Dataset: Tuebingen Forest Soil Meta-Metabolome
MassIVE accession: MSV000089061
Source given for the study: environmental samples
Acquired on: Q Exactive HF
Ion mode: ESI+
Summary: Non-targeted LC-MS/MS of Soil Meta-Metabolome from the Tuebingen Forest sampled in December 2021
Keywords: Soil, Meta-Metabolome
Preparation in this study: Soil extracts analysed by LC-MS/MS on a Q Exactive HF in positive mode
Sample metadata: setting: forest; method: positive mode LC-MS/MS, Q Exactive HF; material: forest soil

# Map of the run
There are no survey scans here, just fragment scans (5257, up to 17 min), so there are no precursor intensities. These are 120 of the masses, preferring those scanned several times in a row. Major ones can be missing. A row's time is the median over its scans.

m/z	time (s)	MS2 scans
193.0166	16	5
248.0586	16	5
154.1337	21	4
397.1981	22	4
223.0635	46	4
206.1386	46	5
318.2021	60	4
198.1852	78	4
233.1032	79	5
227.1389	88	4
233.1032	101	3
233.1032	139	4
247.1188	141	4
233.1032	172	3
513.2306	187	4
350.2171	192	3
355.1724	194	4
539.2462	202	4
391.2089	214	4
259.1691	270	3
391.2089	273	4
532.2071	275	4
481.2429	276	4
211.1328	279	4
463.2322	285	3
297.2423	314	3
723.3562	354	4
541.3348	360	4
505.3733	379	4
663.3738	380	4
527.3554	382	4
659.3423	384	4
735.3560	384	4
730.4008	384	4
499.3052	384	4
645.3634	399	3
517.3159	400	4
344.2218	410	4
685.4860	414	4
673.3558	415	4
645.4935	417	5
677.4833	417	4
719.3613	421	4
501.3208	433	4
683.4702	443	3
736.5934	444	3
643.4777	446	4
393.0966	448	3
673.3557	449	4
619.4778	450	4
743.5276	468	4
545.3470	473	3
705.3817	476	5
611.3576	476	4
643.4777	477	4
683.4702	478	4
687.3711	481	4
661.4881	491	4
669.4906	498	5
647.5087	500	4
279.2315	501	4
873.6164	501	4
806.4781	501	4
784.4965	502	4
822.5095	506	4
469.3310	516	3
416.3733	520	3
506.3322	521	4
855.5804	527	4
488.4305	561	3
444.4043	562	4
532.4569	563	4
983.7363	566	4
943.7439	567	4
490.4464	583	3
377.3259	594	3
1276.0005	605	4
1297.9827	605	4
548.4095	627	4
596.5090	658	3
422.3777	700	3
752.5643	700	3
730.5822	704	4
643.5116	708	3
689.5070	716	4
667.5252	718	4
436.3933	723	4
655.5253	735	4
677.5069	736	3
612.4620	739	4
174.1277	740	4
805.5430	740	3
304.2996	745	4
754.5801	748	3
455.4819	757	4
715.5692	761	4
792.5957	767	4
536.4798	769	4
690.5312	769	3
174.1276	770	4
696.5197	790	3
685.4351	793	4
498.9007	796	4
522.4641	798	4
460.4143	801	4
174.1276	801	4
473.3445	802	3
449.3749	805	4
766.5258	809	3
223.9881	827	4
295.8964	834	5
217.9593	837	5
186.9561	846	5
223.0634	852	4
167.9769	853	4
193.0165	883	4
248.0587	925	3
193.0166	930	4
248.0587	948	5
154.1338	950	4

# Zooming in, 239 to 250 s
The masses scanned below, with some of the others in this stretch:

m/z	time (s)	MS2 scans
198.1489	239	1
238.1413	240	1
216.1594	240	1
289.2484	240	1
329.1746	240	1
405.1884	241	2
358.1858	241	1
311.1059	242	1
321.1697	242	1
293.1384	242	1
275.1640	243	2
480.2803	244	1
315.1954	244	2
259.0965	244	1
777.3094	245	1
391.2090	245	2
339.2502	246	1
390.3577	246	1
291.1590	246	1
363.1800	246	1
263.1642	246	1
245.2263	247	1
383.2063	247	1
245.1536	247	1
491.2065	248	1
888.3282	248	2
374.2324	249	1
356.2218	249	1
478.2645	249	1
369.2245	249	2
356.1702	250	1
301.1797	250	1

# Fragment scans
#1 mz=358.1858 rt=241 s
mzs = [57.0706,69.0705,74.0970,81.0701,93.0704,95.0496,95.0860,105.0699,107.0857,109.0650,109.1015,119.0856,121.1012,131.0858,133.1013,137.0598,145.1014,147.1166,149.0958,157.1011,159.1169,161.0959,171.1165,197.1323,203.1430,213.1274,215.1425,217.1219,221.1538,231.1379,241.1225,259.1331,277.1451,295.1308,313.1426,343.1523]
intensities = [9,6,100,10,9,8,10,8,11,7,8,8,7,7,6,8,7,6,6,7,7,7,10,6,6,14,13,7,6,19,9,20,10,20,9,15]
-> Tentative composition C17H28NO7+. Estimated probability 0.75.
Fragment ions: 57.0706: C4H9+; 69.0705: C5H9+; 74.0970: C4H12N+; 81.0701: C6H9+; 93.0704: C7H9+; 95.0496: C6H7O+; 95.0860: C7H11+; 105.0699: C8H9+; 107.0857: C8H11+; 109.0650: C7H9O+; 109.1015: C8H13+; 119.0856: C9H11+; 137.0598: C8H9O2+; 149.0958: C10H13O+; 157.1011: C12H13+; 161.0959: C11H13O+ (C6H15NO6 lost); 171.1165: C13H15+; 197.1323: C15H17+; 203.1430: C14H19O+ (C3H9NO6 lost); 213.1274: C15H17O+; 215.1425: C15H19O+; 217.1219: C14H17O2+; 221.1538: C14H21O2+ (C3H7NO5 lost); 231.1379: C15H19O2+; 241.1225: C16H17O2+; 259.1331: C16H19O3+

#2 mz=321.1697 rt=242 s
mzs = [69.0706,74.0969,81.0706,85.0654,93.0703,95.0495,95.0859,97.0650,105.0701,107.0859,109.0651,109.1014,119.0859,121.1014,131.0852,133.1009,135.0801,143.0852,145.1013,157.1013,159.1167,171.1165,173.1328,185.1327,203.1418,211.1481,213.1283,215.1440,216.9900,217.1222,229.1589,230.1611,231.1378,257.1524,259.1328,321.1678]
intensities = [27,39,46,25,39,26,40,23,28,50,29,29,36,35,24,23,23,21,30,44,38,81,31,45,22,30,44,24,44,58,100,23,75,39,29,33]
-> Low-mass fragments fit 173.1328 C13H17+, 171.1165 C13H15+, 157.1013 C12H13+, 143.0852 C11H11+, 135.0801 C9H11O+, 119.0859 C9H11+, 109.1014 C8H13+, 109.0651 C7H9O+, 107.0859 C8H11+, 105.0701 C8H9+, 97.0650 C6H9O+, 95.0859 C7H11+, 95.0495 C6H7O+, 93.0703 C7H9+, 74.0969 C4H12N+. Formula: undetermined. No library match.

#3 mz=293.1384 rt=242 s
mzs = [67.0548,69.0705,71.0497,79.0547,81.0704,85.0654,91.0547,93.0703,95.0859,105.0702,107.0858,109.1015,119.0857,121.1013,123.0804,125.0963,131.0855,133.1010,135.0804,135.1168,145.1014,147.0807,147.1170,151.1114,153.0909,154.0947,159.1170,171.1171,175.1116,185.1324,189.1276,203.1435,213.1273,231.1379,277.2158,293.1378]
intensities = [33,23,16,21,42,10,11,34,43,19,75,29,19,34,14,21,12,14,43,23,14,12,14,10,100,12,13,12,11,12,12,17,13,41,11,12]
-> Tentative composition C16H21O5+. Estimated probability 0.80.
Fragment ions: 67.0548: C5H7+; 69.0705: C5H9+; 71.0497: C4H7O+; 79.0547: C6H7+; 81.0704: C6H9+; 85.0654: C5H9O+; 91.0547: C7H7+; 93.0703: C7H9+; 95.0859: C7H11+ (C9H10O5 lost); 105.0702: C8H9+ (C8H12O5 lost); 107.0858: C8H11+ (C8H10O5 lost); 109.1015: C8H13+ (C8H8O5 lost); 119.0857: C9H11+ (C7H10O5 lost); 123.0804: C8H11O+ (C8H10O4 lost); 125.0963: C8H13O+ (C8H8O4 lost); 135.0804: C9H11O+ (C7H10O4 lost); 147.0807: C10H11O+ (C6H10O4 lost); 151.1114: C10H15O+ (C6H6O4 lost); 153.0909: C9H13O2+ (C7H8O3 lost); 171.1171: C13H15+ (C3H6O5 lost); 175.1116: C12H15O+ (C4H6O4 lost); 185.1324: C14H17+ (C2H4O5 lost); 189.1276: C13H17O+ (C3H4O4 lost); 203.1435: C14H19O+ (C2H2O4 lost); 213.1273: C15H17O+ (CH4O4 lost); 231.1379: C15H19O2+ (CH2O3 lost); 293.1378: C16H21O5+ precursor

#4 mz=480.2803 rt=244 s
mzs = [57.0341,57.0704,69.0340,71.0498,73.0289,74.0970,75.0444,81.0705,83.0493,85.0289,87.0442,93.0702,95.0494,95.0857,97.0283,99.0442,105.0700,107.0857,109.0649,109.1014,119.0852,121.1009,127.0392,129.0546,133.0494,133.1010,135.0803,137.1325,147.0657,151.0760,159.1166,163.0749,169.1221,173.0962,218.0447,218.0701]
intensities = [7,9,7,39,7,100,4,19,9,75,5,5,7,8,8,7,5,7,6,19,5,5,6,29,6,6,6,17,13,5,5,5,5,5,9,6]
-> Tentative composition C22H42NO10+. Estimated probability 0.58.
Fragment ions: 57.0341: C3H5O+; 57.0704: C4H9+; 69.0340: C4H5O+; 71.0498: C4H7O+; 73.0289: C3H5O2+; 75.0444: C3H7O2+; 81.0705: C6H9+; 83.0493: C5H7O+; 85.0289: C4H5O2+; 87.0442: C4H7O2+; 93.0702: C7H9+; 95.0494: C6H7O+; 95.0857: C7H11+; 97.0283: C5H5O2+; 99.0442: C5H7O2+; 105.0700: C8H9+; 107.0857: C8H11+; 109.0649: C7H9O+; 109.1014: C8H13+; 119.0852: C9H11+; 127.0392: C6H7O3+; 129.0546: C6H9O3+; 133.0494: C5H9O4+; 135.0803: C9H11O+; 137.1325: C10H17+; 147.0657: C6H11O4+; 151.0760: C9H11O2+; 163.0749: C10H11O2+; 169.1221: C10H17O2+; 173.0962: C12H13O+; 218.0447: C11H8NO4+

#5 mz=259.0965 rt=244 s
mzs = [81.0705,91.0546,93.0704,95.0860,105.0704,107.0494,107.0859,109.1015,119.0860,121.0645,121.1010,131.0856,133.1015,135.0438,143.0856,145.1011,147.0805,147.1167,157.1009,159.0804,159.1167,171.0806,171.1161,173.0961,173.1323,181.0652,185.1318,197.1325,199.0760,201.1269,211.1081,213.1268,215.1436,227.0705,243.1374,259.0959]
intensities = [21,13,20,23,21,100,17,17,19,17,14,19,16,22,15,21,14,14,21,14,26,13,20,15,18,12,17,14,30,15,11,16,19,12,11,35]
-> The ion is C15H15O4+. Estimated probability 1.00.
Fragment ions: 81.0705: C6H9+ (C9H6O4 lost); 91.0546: C7H7+ (C8H8O4 lost); 93.0704: C7H9+ (C8H6O4 lost); 95.0860: C7H11+ (C8H4O4 lost); 105.0704: C8H9+ (C7H6O4 lost); 107.0494: C7H7O+ (C8H8O3 lost); 107.0859: C8H11+ (C7H4O4 lost); 119.0860: C9H11+ (C6H4O4 lost); 121.0645: C8H9O+ (C7H6O3 lost); 135.0438: C8H7O2+ (C7H8O2 lost); 143.0856: C11H11+ (C4H4O4 lost); 147.0805: C10H11O+ (C5H4O3 lost); 157.1009: C12H13+ (C3H2O4 lost); 159.0804: C11H11O+ (C4H4O3 lost); 171.0806: C12H11O+ (C3H4O3 lost); 171.1161: C13H15+ (C2O4 lost); 173.0961: C12H13O+ (C3H2O3 lost); 181.0652: C13H9O+ (C2H6O3 lost); 199.0760: C13H11O2+ (C2H4O2 lost); 227.0705: C14H11O3+ (CH4O lost); 259.0959: C15H15O4+ precursor
Structure candidates for C15H14O4 [M+H]+, most likely first: Isorhapontigenin, COc1cc(C=Cc2cc(O)cc(O)c2)ccc1O 12%; something else 88%

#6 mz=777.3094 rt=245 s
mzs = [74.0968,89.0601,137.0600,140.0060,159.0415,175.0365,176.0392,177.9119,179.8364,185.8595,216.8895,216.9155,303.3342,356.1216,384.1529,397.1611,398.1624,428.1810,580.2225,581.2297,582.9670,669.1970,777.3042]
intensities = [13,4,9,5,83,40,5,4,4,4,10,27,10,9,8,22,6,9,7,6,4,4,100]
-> Low-mass fragments fit 137.0600 C8H9O2+, 89.0601 C4H9O2+, 74.0968 C4H12N+. Formula: undetermined. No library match.

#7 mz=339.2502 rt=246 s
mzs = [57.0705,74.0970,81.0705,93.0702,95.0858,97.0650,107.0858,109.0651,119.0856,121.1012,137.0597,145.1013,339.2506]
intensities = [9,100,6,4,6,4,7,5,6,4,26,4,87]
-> Low-mass fragments fit 137.0597 C8H9O2+, 119.0856 C9H11+, 107.0858 C8H11+, 95.0858 C7H11+. Formula: undetermined. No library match.

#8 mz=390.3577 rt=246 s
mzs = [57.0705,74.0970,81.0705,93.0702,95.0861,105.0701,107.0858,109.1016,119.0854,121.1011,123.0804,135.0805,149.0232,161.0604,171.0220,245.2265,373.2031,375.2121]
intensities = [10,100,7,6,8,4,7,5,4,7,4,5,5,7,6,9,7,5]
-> Low-mass fragments fit 109.1016 C8H13+, 107.0858 C8H11+, 95.0861 C7H11+, 93.0702 C7H9+. Formula: undetermined. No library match.

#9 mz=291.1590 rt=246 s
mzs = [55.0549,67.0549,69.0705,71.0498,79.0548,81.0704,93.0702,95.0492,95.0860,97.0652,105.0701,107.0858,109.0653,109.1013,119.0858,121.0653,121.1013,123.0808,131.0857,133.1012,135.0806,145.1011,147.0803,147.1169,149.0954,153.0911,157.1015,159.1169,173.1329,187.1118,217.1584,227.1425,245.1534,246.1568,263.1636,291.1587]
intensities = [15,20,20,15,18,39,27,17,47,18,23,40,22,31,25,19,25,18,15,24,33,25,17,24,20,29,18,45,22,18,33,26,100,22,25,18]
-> Level 3: related to the [M+H]+ ion of 7alpha-Hydroxydehydrocostus lactone, C=C1CCC2(O)C(=C)C(=O)OC2C2C(=C)CCC12, with +C2H4O (+44.0262 Da). That gives C17H22O4 ([M+H]+). Treat the relationship as a lead only.
Fragment ions: 55.0549: C4H7+; 67.0549: C5H7+; 69.0705: C5H9+; 79.0548: C6H7+; 81.0704: C6H9+; 93.0702: C7H9+ (C10H14O4 lost); 95.0492: C6H7O+ (C11H16O3 lost); 95.0860: C7H11+ (C10H12O4 lost); 97.0652: C6H9O+ (C11H14O3 lost); 105.0701: C8H9+ (C9H14O4 lost); 107.0858: C8H11+ (C9H12O4 lost); 109.0653: C7H9O+ (C10H14O3 lost); 109.1013: C8H13+ (C9H10O4 lost); 119.0858: C9H11+ (C8H12O4 lost); 121.0653: C8H9O+ (C9H14O3 lost); 123.0808: C8H11O+ (C9H12O3 lost); 135.0806: C9H11O+ (C8H12O3 lost); 147.0803: C10H11O+ (C7H12O3 lost); 149.0954: C10H13O+ (C7H10O3 lost); 153.0911: C9H13O2+ (C8H10O2 lost); 157.1015: C12H13+ (C5H10O4 lost); 173.1329: C13H17+ (C4H6O4 lost); 187.1118: C13H15O+ (C4H8O3 lost); 217.1584: C15H21O+ (C2H2O3 lost); 227.1425: C16H19O+ (CH2O2 + H2O lost); 245.1534: C16H21O2+ (CH2O2 lost); 263.1636: C16H23O3+ (CO lost); 291.1587: C17H23O4+ precursor

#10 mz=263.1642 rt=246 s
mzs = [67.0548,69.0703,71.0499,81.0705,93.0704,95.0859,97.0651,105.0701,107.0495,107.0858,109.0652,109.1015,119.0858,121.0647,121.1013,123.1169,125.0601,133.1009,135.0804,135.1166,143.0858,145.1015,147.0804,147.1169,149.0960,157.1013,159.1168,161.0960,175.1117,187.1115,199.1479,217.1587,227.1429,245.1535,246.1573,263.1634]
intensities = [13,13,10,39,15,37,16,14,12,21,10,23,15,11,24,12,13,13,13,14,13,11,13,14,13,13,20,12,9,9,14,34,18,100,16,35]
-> The ion is C16H23O3+. Estimated probability 1.00.
Fragment ions: 67.0548: C5H7+ (C11H16O3 lost); 69.0703: C5H9+ (C11H14O3 lost); 71.0499: C4H7O+ (C12H16O2 lost); 81.0705: C6H9+ (C10H14O3 lost); 93.0704: C7H9+ (C9H14O3 lost); 95.0859: C7H11+ (C9H12O3 lost); 97.0651: C6H9O+ (C10H14O2 lost); 105.0701: C8H9+ (C8H14O3 lost); 107.0495: C7H7O+ (C9H16O2 lost); 107.0858: C8H11+ (C8H12O3 lost); 109.0652: C7H9O+ (C9H14O2 lost); 109.1015: C8H13+ (C8H10O3 lost); 119.0858: C9H11+ (C7H12O3 lost); 121.0647: C8H9O+ (C8H14O2 lost); 125.0601: C7H9O2+ (C9H14O lost); 135.0804: C9H11O+ (C7H12O2 lost); 143.0858: C11H11+ (C5H12O3 lost); 147.0804: C10H11O+ (C6H12O2 lost); 149.0960: C10H13O+ (C6H10O2 lost); 157.1013: C12H13+ (C4H10O3 lost); 161.0960: C11H13O+ (C5H10O2 lost); 175.1117: C12H15O+ (C4H8O2 lost); 187.1115: C13H15O+ (C3H8O2 lost); 199.1479: C15H19+ (CH2O2 + H2O lost); 217.1587: C15H21O+ (CH2O2 lost); 227.1429: C16H19O+ (2 H2O lost); 245.1535: C16H21O2+ (H2O lost); 263.1634: C16H23O3+ precursor

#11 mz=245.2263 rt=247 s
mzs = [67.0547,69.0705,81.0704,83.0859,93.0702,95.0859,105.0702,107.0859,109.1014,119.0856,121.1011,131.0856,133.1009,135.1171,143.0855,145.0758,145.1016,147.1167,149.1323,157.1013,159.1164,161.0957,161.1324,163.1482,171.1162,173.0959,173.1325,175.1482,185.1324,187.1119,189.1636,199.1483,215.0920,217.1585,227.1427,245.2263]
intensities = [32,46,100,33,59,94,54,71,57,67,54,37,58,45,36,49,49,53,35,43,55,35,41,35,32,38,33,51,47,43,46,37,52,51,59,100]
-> Tentative composition C18H29+. Estimated probability 0.84.
Fragment ions: 67.0547: C5H7+ (C13H22 lost); 69.0705: C5H9+ (C13H20 lost); 81.0704: C6H9+ (C12H20 lost); 83.0859: C6H11+ (C12H18 lost); 93.0702: C7H9+ (C11H20 lost); 95.0859: C7H11+ (C11H18 lost); 105.0702: C8H9+ (C10H20 lost); 107.0859: C8H11+ (C10H18 lost); 109.1014: C8H13+ (C10H16 lost); 119.0856: C9H11+ (C9H18 lost); 149.1323: C11H17+ (C7H12 lost); 161.1324: C12H17+ (C6H12 lost); 163.1482: C12H19+ (C6H10 lost); 173.1325: C13H17+ (C5H12 lost); 175.1482: C13H19+ (C5H10 lost); 189.1636: C14H21+ (C4H8 lost); 245.2263: C18H29+ precursor

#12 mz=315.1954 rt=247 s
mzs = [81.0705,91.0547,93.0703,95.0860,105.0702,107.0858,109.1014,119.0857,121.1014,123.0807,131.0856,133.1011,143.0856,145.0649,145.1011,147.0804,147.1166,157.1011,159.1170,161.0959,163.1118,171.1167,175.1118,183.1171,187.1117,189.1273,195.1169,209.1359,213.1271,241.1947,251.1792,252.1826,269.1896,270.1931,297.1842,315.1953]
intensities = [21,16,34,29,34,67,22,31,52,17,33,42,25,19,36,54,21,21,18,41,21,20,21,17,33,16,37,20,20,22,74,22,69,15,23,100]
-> The ion is C20H27O3+. Estimated probability 1.00. Class: Prenol lipids.
Fragment ions: 81.0705: C6H9+; 91.0547: C7H7+; 93.0703: C7H9+; 95.0860: C7H11+; 105.0702: C8H9+; 107.0858: C8H11+; 109.1014: C8H13+; 119.0857: C9H11+ (C11H16O3 lost); 123.0807: C8H11O+ (C12H16O2 lost); 143.0856: C11H11+ (C9H16O3 lost); 145.0649: C10H9O+ (C10H18O2 lost); 147.0804: C10H11O+ (C10H16O2 lost); 157.1011: C12H13+ (C8H14O3 lost); 161.0959: C11H13O+ (C9H14O2 lost); 163.1118: C11H15O+ (C9H12O2 lost); 171.1167: C13H15+ (C7H12O3 lost); 175.1118: C12H15O+ (C8H12O2 lost); 183.1171: C14H15+ (C6H12O3 lost); 187.1117: C13H15O+ (C7H12O2 lost); 189.1273: C13H17O+ (C7H10O2 lost); 195.1169: C15H15+ (C5H12O3 lost); 213.1271: C15H17O+ (C5H10O2 lost); 241.1947: C18H25+ (C2H2O3 lost); 251.1792: C19H23+ (CH2O2 + H2O lost); 269.1896: C19H25O+ (CH2O2 lost); 297.1842: C20H25O2+ (H2O lost); 315.1953: C20H27O3+ precursor

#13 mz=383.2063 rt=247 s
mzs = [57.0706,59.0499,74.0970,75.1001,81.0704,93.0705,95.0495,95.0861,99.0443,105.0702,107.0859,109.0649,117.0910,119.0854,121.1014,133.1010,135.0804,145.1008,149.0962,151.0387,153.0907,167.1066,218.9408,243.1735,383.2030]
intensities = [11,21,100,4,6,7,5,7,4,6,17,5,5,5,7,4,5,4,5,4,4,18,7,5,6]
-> The ion is C20H31O7+. Another ion of the same compound would help confirm this. Some main peaks are unassigned, so the spectrum may be mixed.

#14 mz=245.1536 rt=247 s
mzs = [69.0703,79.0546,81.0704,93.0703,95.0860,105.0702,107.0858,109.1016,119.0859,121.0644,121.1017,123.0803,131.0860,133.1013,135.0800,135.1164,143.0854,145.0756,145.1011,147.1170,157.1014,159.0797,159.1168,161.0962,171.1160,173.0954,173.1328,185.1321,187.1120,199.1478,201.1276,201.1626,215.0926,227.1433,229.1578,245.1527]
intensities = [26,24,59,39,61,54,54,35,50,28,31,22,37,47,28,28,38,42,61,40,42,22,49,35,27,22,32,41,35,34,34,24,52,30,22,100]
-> The ion is C16H21O2+. Estimated probability 1.00.
Fragment ions: 69.0703: C5H9+ (C11H12O2 lost); 79.0546: C6H7+ (C10H14O2 lost); 81.0704: C6H9+ (C10H12O2 lost); 93.0703: C7H9+ (C9H12O2 lost); 95.0860: C7H11+ (C9H10O2 lost); 105.0702: C8H9+ (C8H12O2 lost); 107.0858: C8H11+ (C8H10O2 lost); 109.1016: C8H13+ (C8H8O2 lost); 119.0859: C9H11+ (C7H10O2 lost); 121.0644: C8H9O+ (C8H12O lost); 123.0803: C8H11O+ (C8H10O lost); 135.0800: C9H11O+ (C7H10O lost); 143.0854: C11H11+ (C5H10O2 lost); 157.1014: C12H13+ (C4H8O2 lost); 159.0797: C11H11O+ (C5H10O lost); 161.0962: C11H13O+ (C5H8O lost); 173.0954: C12H13O+ (C4H8O lost); 173.1328: C13H17+ (C3H4O2 lost); 185.1321: C14H17+ (C2H4O2 lost); 187.1120: C13H15O+ (C3H6O lost); 199.1478: C15H19+ (CH2O2 lost); 201.1276: C14H17O+ (C2H4O lost); 227.1433: C16H19O+ (H2O lost); 245.1527: C16H21O2+ precursor

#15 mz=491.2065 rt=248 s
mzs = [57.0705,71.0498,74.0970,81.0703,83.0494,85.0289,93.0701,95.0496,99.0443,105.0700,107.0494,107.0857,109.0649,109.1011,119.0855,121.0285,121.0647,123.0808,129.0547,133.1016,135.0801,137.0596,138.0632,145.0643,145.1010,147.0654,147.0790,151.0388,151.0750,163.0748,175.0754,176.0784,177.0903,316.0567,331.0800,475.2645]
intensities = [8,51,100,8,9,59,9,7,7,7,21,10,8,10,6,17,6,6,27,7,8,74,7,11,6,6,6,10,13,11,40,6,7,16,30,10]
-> Low-mass fragments fit 151.0388 C8H7O3+, 147.0654 C6H11O4+, 135.0801 C9H11O+, 129.0547 C6H9O3+, 123.0808 C8H11O+, 121.0647 C8H9O+, 119.0855 C9H11+, 109.1011 C8H13+, 109.0649 C7H9O+, 107.0857 C8H11+, 107.0494 C7H7O+, 105.0700 C8H9+, 99.0443 C5H7O2+, 95.0496 C6H7O+, 93.0701 C7H9+, 85.0289 C4H5O2+, 83.0494 C5H7O+, 81.0703 C6H9+. Formula: undetermined. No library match.

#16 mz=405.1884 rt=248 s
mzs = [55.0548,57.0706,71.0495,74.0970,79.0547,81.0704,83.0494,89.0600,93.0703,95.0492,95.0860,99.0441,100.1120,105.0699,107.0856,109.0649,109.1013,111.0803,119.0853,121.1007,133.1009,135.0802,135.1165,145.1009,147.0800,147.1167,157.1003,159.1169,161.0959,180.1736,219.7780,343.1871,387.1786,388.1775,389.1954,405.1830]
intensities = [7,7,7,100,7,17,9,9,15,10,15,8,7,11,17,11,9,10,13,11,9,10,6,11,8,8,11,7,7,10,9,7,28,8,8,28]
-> Tentative composition C20H30NaO7+. Estimated probability 0.80.
Fragment ions: 55.0548: C4H7+; 57.0706: C4H9+; 71.0495: C4H7O+; 79.0547: C6H7+; 81.0704: C6H9+; 83.0494: C5H7O+; 89.0600: C4H9O2+; 93.0703: C7H9+; 95.0492: C6H7O+; 95.0860: C7H11+; 99.0441: C5H7O2+; 105.0699: C8H9+; 107.0856: C8H11+; 109.0649: C7H9O+; 109.1013: C8H13+; 111.0803: C7H11O+; 119.0853: C9H11+; 135.0802: C9H11O+; 147.0800: C10H11O+; 157.1003: C12H13+; 161.0959: C11H13O+; 387.1786: C20H28NaO6+ (H2O lost)

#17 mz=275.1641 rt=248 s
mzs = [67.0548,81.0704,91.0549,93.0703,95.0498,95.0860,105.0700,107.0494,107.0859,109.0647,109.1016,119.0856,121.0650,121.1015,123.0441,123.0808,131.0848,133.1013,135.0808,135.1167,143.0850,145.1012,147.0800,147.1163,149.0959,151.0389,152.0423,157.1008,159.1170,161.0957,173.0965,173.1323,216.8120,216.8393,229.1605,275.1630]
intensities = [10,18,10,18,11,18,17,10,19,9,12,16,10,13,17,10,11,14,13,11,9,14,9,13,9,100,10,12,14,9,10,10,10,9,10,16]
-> The ion is C17H23O3+. Estimated probability 1.00.
Fragment ions: 67.0548: C5H7+; 81.0704: C6H9+ (C11H14O3 lost); 91.0549: C7H7+ (C10H16O3 lost); 93.0703: C7H9+ (C10H14O3 lost); 95.0498: C6H7O+ (C11H16O2 lost); 95.0860: C7H11+ (C10H12O3 lost); 105.0700: C8H9+ (C9H14O3 lost); 107.0494: C7H7O+ (C10H16O2 lost); 107.0859: C8H11+ (C9H12O3 lost); 109.0647: C7H9O+ (C10H14O2 lost); 109.1016: C8H13+ (C9H10O3 lost); 119.0856: C9H11+ (C8H12O3 lost); 121.0650: C8H9O+ (C9H14O2 lost); 123.0441: C7H7O2+ (C10H16O lost); 123.0808: C8H11O+ (C9H12O2 lost); 135.0808: C9H11O+ (C8H12O2 lost); 143.0850: C11H11+ (C6H12O3 lost); 147.0800: C10H11O+ (C7H12O2 lost); 149.0959: C10H13O+ (C7H10O2 lost); 151.0389: C8H7O3+ (C9H16 lost); 157.1008: C12H13+ (C5H10O3 lost); 161.0957: C11H13O+ (C6H10O2 lost); 173.0965: C12H13O+ (C5H10O2 lost); 173.1323: C13H17+ (C4H6O3 lost); 275.1630: C17H23O3+ precursor

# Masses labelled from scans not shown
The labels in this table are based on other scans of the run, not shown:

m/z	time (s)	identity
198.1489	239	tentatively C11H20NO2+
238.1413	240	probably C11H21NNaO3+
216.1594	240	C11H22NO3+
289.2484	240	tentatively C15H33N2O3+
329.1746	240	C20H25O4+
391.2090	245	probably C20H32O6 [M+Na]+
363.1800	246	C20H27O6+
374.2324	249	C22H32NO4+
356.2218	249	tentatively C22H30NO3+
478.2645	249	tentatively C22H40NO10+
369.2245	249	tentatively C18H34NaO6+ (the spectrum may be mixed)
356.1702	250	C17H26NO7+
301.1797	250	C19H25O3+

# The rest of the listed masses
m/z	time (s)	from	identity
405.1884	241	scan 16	tentatively C20H30NaO7+
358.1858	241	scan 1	tentatively C17H28NO7+
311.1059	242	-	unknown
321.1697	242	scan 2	unknown
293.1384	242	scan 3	tentatively C16H21O5+
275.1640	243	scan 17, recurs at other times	C17H23O3+ (perhaps background, or a peak's tail)
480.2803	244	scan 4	tentatively C22H42NO10+
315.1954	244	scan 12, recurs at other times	C20H27O3+ (perhaps background, or a peak's tail)
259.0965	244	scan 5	C15H15O4+
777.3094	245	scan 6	unknown
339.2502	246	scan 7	unknown
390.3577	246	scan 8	unknown
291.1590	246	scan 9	probably C17H22O4 [M+H]+
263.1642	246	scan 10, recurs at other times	C16H23O3+ (perhaps background, or a peak's tail)
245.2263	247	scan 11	tentatively C18H29+
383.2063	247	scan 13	probably C20H31O7+ (the spectrum may be mixed)
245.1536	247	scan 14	C16H21O2+
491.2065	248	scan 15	unknown
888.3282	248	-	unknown